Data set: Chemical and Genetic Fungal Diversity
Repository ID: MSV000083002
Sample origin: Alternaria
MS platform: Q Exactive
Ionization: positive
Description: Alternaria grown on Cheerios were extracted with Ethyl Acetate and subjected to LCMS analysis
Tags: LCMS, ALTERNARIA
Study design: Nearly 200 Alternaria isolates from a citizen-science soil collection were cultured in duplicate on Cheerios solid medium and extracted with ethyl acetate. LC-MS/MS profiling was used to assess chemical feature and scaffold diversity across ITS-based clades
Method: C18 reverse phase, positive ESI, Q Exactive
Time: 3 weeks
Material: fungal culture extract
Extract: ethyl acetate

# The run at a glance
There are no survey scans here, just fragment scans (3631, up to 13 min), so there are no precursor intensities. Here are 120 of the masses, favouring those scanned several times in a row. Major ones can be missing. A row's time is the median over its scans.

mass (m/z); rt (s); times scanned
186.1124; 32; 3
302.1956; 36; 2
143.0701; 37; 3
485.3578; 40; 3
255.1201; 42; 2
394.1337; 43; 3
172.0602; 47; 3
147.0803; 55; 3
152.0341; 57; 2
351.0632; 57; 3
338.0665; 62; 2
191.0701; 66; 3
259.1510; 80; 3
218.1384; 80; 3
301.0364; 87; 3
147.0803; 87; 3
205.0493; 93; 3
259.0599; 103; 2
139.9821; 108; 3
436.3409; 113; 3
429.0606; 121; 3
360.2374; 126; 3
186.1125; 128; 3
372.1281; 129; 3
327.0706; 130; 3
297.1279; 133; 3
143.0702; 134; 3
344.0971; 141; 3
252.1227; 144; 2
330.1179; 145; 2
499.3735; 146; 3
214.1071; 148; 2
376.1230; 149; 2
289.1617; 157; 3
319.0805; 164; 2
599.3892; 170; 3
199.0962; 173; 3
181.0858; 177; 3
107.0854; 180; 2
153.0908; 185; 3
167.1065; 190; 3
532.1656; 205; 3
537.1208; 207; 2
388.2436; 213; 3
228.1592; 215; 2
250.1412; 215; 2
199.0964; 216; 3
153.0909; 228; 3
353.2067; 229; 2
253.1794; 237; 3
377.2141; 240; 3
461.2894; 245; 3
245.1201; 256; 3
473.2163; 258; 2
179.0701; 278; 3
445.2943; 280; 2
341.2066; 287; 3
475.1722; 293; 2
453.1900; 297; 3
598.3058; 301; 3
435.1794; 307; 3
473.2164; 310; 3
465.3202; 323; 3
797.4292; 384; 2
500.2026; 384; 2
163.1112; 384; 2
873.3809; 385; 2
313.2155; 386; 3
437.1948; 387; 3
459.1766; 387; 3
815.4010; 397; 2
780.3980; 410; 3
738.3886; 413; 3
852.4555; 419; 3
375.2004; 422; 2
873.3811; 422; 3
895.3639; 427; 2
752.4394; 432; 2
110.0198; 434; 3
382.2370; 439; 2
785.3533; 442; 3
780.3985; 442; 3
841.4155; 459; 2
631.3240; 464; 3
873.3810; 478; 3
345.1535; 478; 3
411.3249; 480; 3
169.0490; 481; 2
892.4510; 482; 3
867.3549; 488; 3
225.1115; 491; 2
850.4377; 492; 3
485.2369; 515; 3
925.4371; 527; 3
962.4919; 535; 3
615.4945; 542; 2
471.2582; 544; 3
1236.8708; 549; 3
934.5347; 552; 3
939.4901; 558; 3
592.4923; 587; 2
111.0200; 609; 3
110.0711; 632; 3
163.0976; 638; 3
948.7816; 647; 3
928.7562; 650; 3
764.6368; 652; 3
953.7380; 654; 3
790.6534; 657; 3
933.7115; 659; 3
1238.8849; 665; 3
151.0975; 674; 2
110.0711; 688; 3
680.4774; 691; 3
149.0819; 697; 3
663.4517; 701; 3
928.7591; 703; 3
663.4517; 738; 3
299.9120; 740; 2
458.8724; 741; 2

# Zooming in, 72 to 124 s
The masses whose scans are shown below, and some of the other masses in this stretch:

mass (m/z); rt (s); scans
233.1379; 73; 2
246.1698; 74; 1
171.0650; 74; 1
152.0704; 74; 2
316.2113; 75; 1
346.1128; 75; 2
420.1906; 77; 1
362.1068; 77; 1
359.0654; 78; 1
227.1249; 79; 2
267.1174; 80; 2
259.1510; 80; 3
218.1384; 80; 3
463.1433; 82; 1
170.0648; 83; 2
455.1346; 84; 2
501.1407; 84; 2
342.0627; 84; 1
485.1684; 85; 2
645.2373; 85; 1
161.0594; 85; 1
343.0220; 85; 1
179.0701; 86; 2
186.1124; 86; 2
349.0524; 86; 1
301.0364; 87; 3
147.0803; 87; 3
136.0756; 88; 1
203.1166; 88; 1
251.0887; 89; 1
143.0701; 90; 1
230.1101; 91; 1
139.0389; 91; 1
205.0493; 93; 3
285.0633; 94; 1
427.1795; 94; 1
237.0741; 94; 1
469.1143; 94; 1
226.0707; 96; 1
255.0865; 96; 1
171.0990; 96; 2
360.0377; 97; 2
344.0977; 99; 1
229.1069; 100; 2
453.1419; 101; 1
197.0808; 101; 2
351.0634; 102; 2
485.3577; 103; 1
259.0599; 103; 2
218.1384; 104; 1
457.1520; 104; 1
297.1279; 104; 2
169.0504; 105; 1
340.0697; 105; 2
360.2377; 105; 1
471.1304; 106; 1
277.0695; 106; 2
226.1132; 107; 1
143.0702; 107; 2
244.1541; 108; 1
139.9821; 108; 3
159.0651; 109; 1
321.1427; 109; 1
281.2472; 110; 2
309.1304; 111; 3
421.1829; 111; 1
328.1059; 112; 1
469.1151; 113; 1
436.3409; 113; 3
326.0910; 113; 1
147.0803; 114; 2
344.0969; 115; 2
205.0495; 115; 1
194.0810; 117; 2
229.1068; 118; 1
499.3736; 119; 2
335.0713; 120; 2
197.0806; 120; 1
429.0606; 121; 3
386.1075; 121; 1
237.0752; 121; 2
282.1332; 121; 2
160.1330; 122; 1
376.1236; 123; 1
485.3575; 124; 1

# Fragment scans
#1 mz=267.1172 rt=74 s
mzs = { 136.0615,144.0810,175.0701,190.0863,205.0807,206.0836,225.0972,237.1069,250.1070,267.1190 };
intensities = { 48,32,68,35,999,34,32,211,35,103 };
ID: C8H16N6NaO3+; most likely C8H16N6O3 as [M+Na]+. No structure assigned. Confidence 0.77.
Peaks: m/z 136.0615 C5H6N5+; m/z 205.0807 C6H10N6NaO+ (C2H6O2 lost); m/z 237.1069 C7H14N6NaO2+ (CH2O lost); m/z 267.1190 C8H16N6NaO3+ precursor
Possible structures for C8H16N6O3 [M+Na]+ (probability): 47% COCN(COC)c1nc(N)nc(NCO)n1; 10% COCNc1nc(NCO)nc(NCOC)n1; 5% COCNc1nc(N)nc(N(CO)COC)n1; 38% something else

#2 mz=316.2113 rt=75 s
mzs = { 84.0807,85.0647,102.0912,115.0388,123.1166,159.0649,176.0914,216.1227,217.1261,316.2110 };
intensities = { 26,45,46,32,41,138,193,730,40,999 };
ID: Tentatively COC(=O)CCC(=O)OCCN1C(C)(C)CC(O)CC1(C)C (C16H29NO5, [M+H]+). Confidence 0.66.
Peaks: m/z 85.0647 C5H9O+; m/z 102.0912 C5H12NO+; m/z 115.0388 C5H7O3+; m/z 123.1166 C9H15+; m/z 159.0649 C7H11O4+; m/z 176.0914 C7H14NO4+; m/z 216.1227 C10H18NO4+; m/z 316.2110 C16H30NO5+ precursor
Possible structures for C16H29NO5 [M+H]+ (probability): 66% COC(=O)CCC(=O)OCCN1C(C)(C)CC(O)CC1(C)C; 6% C=C(CC(=O)OC)OOCCN1C(C)(C)CC(O)CC1(C)C; 3% COC(=O)CCC(=O)OCCN1C(C)(C)CCC(O)C1(C)C; 25% something else

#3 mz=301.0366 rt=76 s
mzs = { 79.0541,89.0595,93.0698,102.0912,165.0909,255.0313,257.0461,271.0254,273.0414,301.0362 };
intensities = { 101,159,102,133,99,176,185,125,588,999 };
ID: Neutral losses: CO to 273.0414, CH2O to 271.0254, CO2 to 257.0461, CH2O2 to 255.0313. Fragments with one fitting formula: 165.0909 C10H13O2+, 93.0698 C7H9+, 89.0595 C4H9O2+, 79.0541 C6H7+.

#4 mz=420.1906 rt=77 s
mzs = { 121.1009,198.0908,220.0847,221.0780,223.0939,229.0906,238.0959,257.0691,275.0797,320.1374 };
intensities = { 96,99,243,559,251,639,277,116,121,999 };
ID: Fragments with one fitting formula: 121.1009 C9H13+.

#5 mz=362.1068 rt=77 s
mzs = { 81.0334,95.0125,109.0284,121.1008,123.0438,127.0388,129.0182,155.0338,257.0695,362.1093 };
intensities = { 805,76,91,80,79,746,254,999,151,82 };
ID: Formula candidates: C14H20NO10+, score 0.71. Assuming C14H20NO10+: peaks explained: 155.0338 C7H7O4+, 129.0182 C5H5O4+, 127.0388 C6H7O3+, 123.0438 C7H7O2+, 121.1008 C9H13+, 109.0284 C6H5O2+, 95.0125 C5H3O2+, 81.0334 C5H5O+.

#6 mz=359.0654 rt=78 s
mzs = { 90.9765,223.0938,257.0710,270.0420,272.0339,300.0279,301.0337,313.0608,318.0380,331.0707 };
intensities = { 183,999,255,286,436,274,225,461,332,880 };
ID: Neutral losses: CO to 331.0707, CH2O2 to 313.0608.

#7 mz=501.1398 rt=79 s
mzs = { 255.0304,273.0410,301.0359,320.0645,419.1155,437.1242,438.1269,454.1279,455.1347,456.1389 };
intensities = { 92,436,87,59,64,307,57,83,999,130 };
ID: Neutral losses: CH2O2 to 455.1347, CH2O2 + H2O to 437.1242.

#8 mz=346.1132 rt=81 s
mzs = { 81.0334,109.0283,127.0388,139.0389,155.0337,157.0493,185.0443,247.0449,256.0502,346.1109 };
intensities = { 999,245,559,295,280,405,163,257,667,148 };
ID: C14H20NO9+; most likely C14H16O9 as [M+NH4]+. No structure assigned. Confidence 0.93.
Peaks: m/z 81.0334 C5H5O+; m/z 109.0283 C6H5O2+; m/z 127.0388 C6H7O3+; m/z 139.0389 C7H7O3+; m/z 155.0337 C7H7O4+; m/z 157.0493 C7H9O4+; m/z 185.0443 C8H9O5+; m/z 247.0449 C9H11O8+ (C5H9NO lost); m/z 346.1109 C14H20NO9+ precursor

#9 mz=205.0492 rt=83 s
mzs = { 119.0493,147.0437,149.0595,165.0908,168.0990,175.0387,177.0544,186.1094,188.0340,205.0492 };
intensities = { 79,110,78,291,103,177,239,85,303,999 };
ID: Best ion formula, uncertain: C11H9O4+. Possibly formed in the source.

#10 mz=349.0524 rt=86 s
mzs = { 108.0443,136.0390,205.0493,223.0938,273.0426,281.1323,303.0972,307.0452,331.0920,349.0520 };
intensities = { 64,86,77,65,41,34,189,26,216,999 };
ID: Best ion formula, uncertain: C14H14NaO9+. Another ion of the same compound would help confirm this.

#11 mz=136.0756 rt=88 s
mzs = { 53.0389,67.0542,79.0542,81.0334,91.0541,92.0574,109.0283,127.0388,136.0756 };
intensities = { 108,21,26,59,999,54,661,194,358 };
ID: Ion formula C8H10NO+; adduct and structure open. Confidence 1.00.
Peaks: m/z 53.0389 C4H5+ (C4H5NO lost); m/z 81.0334 C5H5O+ (C3H5N lost); m/z 91.0541 C7H7+ (CH3NO lost); m/z 136.0756 C8H10NO+ precursor

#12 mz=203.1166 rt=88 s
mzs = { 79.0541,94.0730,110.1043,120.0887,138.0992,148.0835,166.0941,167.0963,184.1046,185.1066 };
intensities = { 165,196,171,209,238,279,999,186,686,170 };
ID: Fragments with one fitting formula: 79.0541 C6H7+.

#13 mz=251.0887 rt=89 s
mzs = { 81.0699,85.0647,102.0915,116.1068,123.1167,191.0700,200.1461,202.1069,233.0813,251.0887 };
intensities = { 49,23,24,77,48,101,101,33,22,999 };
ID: Ion formula C11H16NaO5+; adduct and structure open. Another ion of the same compound would help confirm this. Confidence 0.98.
Peaks: m/z 81.0699 C6H9+; m/z 85.0647 C5H9O+; m/z 123.1167 C9H15+; m/z 191.0700 C11H11O3+; m/z 251.0887 C11H16NaO5+ precursor

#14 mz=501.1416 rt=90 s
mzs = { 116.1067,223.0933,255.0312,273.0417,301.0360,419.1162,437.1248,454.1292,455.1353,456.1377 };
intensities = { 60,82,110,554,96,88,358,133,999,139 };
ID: Neutral losses: CH2O2 to 455.1353, CH2O2 + H2O to 437.1248. Fragments with one fitting formula: 116.1067 C6H14NO+. Formula candidates: C24H26FN4O3S2+, score 0.12.

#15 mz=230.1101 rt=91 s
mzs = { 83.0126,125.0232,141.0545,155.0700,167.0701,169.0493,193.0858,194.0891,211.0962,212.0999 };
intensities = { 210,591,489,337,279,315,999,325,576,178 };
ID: C11H17O5+; most likely C11H16O5 as [M+H]+. No structure assigned. Confidence 0.93. Class: Pyrans. The selected precursor is its M+1 isotope peak.

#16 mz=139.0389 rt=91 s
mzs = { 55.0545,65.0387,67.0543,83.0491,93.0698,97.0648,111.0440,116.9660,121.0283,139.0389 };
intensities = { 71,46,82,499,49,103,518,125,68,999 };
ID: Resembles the [M+H]+ spectrum of 4-Methylcatechol (Cc1ccc(O)c(O)c1, m/z 125.0597); the precursor differs by +O -H2. That gives C7H6O3 ([M+H]+). The scaffold is a hypothesis.
Peaks: m/z 55.0545 C4H7+ (C3O3 lost); m/z 67.0543 C5H7+ (C2O3 lost); m/z 83.0491 C5H7O+ (C2O2 lost); m/z 111.0440 C6H7O2+ (CO lost); m/z 121.0283 C7H5O2+ (H2O lost); m/z 139.0389 C7H7O3+ precursor

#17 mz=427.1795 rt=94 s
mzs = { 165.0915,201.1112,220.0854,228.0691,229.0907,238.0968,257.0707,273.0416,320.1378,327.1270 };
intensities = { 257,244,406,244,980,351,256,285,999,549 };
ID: Unassigned.

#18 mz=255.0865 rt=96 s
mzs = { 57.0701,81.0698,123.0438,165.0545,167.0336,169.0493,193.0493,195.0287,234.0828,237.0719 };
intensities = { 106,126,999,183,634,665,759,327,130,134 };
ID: C12H15O6+; most likely C12H14O6 as [M+H]+. No structure assigned. Confidence 0.98.
Peaks: m/z 57.0701 C4H9+; m/z 81.0698 C6H9+; m/z 123.0438 C7H7O2+; m/z 165.0545 C9H9O3+ (C3H6O3 lost); m/z 167.0336 C8H7O4+ (C4H8O2 lost); m/z 169.0493 C8H9O4+ (C4H6O2 lost); m/z 193.0493 C10H9O4+ (C2H6O2 lost); m/z 195.0287 C9H7O5+ (C3H8O lost)
Possible structures for C12H14O6 [M+H]+ (probability): 11% CC(O)CC(=O)c1c(O)cc(O)cc1CC(=O)O (in silico); 89% something else

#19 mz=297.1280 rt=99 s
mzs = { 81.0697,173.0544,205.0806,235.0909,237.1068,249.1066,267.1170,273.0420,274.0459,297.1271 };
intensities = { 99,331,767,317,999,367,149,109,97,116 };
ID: Best ion formula, uncertain: C9H18N6NaO4+. Confidence 0.55.
Peaks: m/z 205.0806 C6H10N6NaO+ (C3H8O3 lost); m/z 235.0909 C7H12N6NaO2+ (C2H6O2 lost); m/z 237.1068 C7H14N6NaO2+ (C2H4O2 lost); m/z 249.1066 C8H14N6NaO2+ (CH4O2 lost); m/z 267.1170 C8H16N6NaO3+ (CH2O lost); m/z 297.1271 C9H18N6NaO4+ precursor
Possible structures for C9H18N6O4 [M+Na]+ (probability): 8% COCNc1nc(NCOC)nc(N(CO)CO)n1; 7% COCN(COC)c1nc(N)nc(N(CO)CO)n1; 7% COCN(CO)c1nc(N)nc(N(CO)COC)n1 (in silico); 78% something else

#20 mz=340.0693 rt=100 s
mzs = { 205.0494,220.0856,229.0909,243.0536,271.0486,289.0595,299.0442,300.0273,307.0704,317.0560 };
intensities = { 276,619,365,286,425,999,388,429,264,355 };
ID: Reads as metal adduct ion. Confidence 0.53.

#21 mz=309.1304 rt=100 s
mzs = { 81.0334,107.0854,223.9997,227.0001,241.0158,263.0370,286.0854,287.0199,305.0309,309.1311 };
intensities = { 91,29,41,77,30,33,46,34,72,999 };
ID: Ion formula C14H22NaO6+; adduct and structure open. Another ion of the same compound would help confirm this.

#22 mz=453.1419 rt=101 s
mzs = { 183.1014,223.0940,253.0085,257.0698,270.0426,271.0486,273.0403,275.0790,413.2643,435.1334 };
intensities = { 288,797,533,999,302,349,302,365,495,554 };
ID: Formula only (level 4): C17H18F2N8O5, [M+H]+.
Peaks: m/z 183.1014 C10H15O3+; m/z 435.1334 C17H17F2N8O4+ (H2O lost)

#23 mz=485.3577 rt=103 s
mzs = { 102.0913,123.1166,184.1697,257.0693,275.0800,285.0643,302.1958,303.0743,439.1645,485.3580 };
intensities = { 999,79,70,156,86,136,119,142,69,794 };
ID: Tentatively CC1(C)CC(OC(=O)CCC(=O)OC2CC(C)(C)N(CCO)C(C)(C)C2)CC(C)(C)N1CCO (C26H48N2O6, [M+H]+). Confidence 0.69.
Peaks: m/z 102.0913 C5H12NO+; m/z 123.1166 C9H15+; m/z 184.1697 C11H22NO+; m/z 302.1958 C15H28NO5+; m/z 485.3580 C26H49N2O6+ precursor
Possible structures for C26H48N2O6 [M+H]+ (probability): 69% CC1(C)CC(OC(=O)CCC(=O)OC2CC(C)(C)N(CCO)C(C)(C)C2)CC(C)(C)N1CCO; 4% CCON1C(C)(C)CC(OC(=O)CCC(=O)OC2CC(C)(C)N(OCC)C(C)(C)C2)CC1(C)C; 27% something else

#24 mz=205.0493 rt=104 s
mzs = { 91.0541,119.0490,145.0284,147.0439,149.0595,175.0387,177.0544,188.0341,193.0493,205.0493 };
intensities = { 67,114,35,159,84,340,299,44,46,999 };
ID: Ion formula C11H9O4+; adduct and structure open. Confidence 1.00.
Peaks: m/z 91.0541 C7H7+; m/z 119.0490 C8H7O+ (C3H2O3 lost); m/z 145.0284 C9H5O2+ (C2H4O2 lost); m/z 147.0439 C9H7O2+ (C2H2O2 lost); m/z 149.0595 C9H9O2+ (C2O2 lost); m/z 175.0387 C10H7O3+ (CH2O lost); m/z 177.0544 C10H9O3+ (CO lost); m/z 205.0493 C11H9O4+ precursor

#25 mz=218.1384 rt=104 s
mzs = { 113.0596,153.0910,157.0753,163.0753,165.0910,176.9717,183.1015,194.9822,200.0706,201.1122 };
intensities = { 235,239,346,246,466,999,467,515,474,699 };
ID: Ion formula C10H20NO4+; adduct and structure open.

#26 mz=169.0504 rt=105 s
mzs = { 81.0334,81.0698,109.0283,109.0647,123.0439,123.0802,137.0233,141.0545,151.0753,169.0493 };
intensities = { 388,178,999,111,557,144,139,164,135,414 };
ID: Neutral losses: CO to 141.0545, CH4O to 137.0233, CH2O2 to 123.0439, C2H4O2 to 109.0283. Fragments with one fitting formula: 141.0545 C7H9O3+, 123.0439 C7H7O2+, 109.0647 C7H9O+, 109.0283 C6H5O2+, 81.0698 C6H9+, 81.0334 C5H5O+.

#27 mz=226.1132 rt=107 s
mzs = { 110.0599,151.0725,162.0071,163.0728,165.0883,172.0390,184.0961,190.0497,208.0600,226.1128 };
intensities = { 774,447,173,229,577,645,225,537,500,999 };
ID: Unassigned.

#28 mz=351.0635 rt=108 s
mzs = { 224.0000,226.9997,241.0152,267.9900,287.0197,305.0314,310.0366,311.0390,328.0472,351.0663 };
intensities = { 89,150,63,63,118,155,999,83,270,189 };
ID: Probably not a sample metabolite as such: iron adduct ion, FeC14H19N2O5+. Confidence 0.74.

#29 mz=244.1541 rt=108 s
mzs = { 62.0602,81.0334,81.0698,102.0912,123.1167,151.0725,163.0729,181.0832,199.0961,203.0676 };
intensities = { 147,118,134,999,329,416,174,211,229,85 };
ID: Ion formula C12H22NO4+; adduct and structure open. Confidence 0.93.
Peaks: m/z 62.0602 C2H8NO+; m/z 81.0334 C5H5O+; m/z 81.0698 C6H9+; m/z 102.0912 C5H12NO+; m/z 123.1167 C9H15+; m/z 199.0961 C10H15O4+ (C2H7N lost)

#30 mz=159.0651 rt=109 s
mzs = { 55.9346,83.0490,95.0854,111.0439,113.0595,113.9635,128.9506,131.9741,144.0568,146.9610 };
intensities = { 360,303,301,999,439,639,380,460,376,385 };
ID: Ion formula C7H11O4+; adduct and structure open.

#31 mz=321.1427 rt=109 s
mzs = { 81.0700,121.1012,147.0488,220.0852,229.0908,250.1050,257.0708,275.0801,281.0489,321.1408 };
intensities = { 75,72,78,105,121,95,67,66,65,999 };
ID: Best ion formula, uncertain: C14H22N2NaO5+. Another ion of the same compound would help confirm this. Confidence 0.61.
Peaks: m/z 81.0700 C6H9+; m/z 121.1012 C9H13+; m/z 250.1050 C11H17NNaO4+ (C3H5NO lost); m/z 321.1408 C14H22N2NaO5+ precursor

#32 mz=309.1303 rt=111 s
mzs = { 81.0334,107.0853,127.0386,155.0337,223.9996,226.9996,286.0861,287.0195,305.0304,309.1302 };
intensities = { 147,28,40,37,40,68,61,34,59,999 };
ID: Ion formula C14H22NaO6+; adduct and structure open. This scan alone may not settle the call.

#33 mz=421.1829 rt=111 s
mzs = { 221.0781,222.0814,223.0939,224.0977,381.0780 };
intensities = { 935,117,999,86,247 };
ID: C20H30NaO8+; most likely C20H30O8 as [M+Na]+. No structure assigned. Confidence 0.94. Class: Macrolides and analogues.
Peaks: m/z 221.0781 C10H14NaO4+; m/z 223.0939 C10H16NaO4+
Possible structures for C20H30O8 [M+Na]+ (probability): 17% CC(O)CC1CCC(=O)C=CC(=O)OC(CC(C)O)CCC(O)C=CC(=O)O1 (in silico); 83% something else

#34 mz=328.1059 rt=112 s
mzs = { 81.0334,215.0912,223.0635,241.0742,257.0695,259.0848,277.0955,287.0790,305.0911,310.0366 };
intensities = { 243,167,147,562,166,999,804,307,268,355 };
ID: Fragments with one fitting formula: 81.0334 C5H5O+.

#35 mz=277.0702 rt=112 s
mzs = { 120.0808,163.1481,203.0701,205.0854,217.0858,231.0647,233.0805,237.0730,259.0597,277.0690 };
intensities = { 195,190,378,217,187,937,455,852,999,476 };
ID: Neutral losses: H2O to 259.0597, CO2 to 233.0805, CH2O2 to 231.0647, C2H2O3 to 203.0701.

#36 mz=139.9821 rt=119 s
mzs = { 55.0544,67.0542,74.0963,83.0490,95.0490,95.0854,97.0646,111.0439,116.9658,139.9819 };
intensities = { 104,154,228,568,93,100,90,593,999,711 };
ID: No confident match or formula.

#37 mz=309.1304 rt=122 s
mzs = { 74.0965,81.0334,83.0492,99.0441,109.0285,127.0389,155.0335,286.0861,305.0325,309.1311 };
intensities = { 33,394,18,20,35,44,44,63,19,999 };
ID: C14H22NaO6+; most likely C14H22O6 as [M+Na]+. No structure assigned. This scan alone may not settle the call. Confidence 0.80.
Peaks: m/z 81.0334 C5H5O+; m/z 83.0492 C5H7O+; m/z 99.0441 C5H7O2+; m/z 109.0285 C6H5O2+; m/z 127.0389 C6H7O3+; m/z 155.0335 C7H7O4+; m/z 309.1311 C14H22NaO6+ precursor

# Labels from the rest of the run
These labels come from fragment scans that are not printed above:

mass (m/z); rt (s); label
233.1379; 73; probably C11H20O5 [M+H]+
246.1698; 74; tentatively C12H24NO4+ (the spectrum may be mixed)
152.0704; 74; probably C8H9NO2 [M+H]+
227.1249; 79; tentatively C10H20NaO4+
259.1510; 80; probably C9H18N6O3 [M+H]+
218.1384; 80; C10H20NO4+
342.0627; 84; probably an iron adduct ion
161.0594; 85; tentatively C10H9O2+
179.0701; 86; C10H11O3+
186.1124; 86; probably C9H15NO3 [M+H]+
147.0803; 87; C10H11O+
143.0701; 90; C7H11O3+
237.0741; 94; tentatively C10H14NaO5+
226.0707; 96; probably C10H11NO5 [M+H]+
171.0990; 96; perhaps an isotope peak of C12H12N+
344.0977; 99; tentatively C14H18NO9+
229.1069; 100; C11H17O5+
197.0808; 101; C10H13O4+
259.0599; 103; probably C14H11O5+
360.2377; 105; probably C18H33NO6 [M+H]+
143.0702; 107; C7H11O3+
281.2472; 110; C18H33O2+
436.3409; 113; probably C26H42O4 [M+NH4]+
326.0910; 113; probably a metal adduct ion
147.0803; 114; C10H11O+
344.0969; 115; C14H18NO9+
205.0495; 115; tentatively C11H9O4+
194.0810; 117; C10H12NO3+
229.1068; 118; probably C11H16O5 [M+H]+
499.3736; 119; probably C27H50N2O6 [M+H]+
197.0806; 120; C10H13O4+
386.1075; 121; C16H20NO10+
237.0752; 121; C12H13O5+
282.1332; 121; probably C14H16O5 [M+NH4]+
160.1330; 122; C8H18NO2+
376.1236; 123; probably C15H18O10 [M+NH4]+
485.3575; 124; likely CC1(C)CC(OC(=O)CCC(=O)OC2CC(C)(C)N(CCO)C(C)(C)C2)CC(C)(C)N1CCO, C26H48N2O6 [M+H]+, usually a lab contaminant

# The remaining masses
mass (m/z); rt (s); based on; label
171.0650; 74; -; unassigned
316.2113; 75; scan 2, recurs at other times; tentatively COC(=O)CCC(=O)OCCN1C(C)(C)CC(O)CC1(C)C, C16H29NO5 [M+H]+, usually a lab contaminant (perhaps background, or a peak's tail)
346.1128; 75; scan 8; probably C14H16O9 [M+NH4]+
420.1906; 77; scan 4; unassigned
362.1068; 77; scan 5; unassigned
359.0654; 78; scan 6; unassigned
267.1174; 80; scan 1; probably C8H16N6O3 [M+Na]+
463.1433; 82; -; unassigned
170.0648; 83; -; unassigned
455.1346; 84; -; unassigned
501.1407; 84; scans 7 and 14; unassigned
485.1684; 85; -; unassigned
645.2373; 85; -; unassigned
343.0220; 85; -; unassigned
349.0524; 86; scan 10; tentatively C14H14NaO9+
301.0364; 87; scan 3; unassigned
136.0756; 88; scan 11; C8H10NO+
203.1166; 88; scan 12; unassigned
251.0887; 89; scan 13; probably C11H16NaO5+
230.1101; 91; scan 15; perhaps an isotope peak of C11H17O5+
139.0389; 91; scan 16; probably C7H6O3 [M+H]+
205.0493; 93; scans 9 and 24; tentatively C11H9O4+
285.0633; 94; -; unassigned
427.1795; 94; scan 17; unassigned
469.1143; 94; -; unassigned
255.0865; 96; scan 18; probably C12H14O6 [M+H]+
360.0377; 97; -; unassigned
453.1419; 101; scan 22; probably C17H18F2N8O5 [M+H]+
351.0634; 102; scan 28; probably an iron adduct ion
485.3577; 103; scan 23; tentatively CC1(C)CC(OC(=O)CCC(=O)OC2CC(C)(C)N(CCO)C(C)(C)C2)CC(C)(C)N1CCO, C26H48N2O6 [M+H]+, usually a lab contaminant
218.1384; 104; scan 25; probably C10H20NO4+
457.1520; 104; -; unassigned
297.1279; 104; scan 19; tentatively C9H18N6NaO4+
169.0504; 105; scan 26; unassigned
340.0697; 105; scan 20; probably a metal adduct ion
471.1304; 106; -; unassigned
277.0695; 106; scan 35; unassigned
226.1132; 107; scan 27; unassigned
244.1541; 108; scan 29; C12H22NO4+
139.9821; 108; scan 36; unassigned
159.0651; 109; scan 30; probably C7H11O4+
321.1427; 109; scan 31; tentatively C14H22N2NaO5+
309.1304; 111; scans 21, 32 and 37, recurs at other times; probably C14H22O6 [M+Na]+ (perhaps background, or a peak's tail)
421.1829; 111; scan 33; probably C20H30O8 [M+Na]+
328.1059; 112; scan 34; unassigned
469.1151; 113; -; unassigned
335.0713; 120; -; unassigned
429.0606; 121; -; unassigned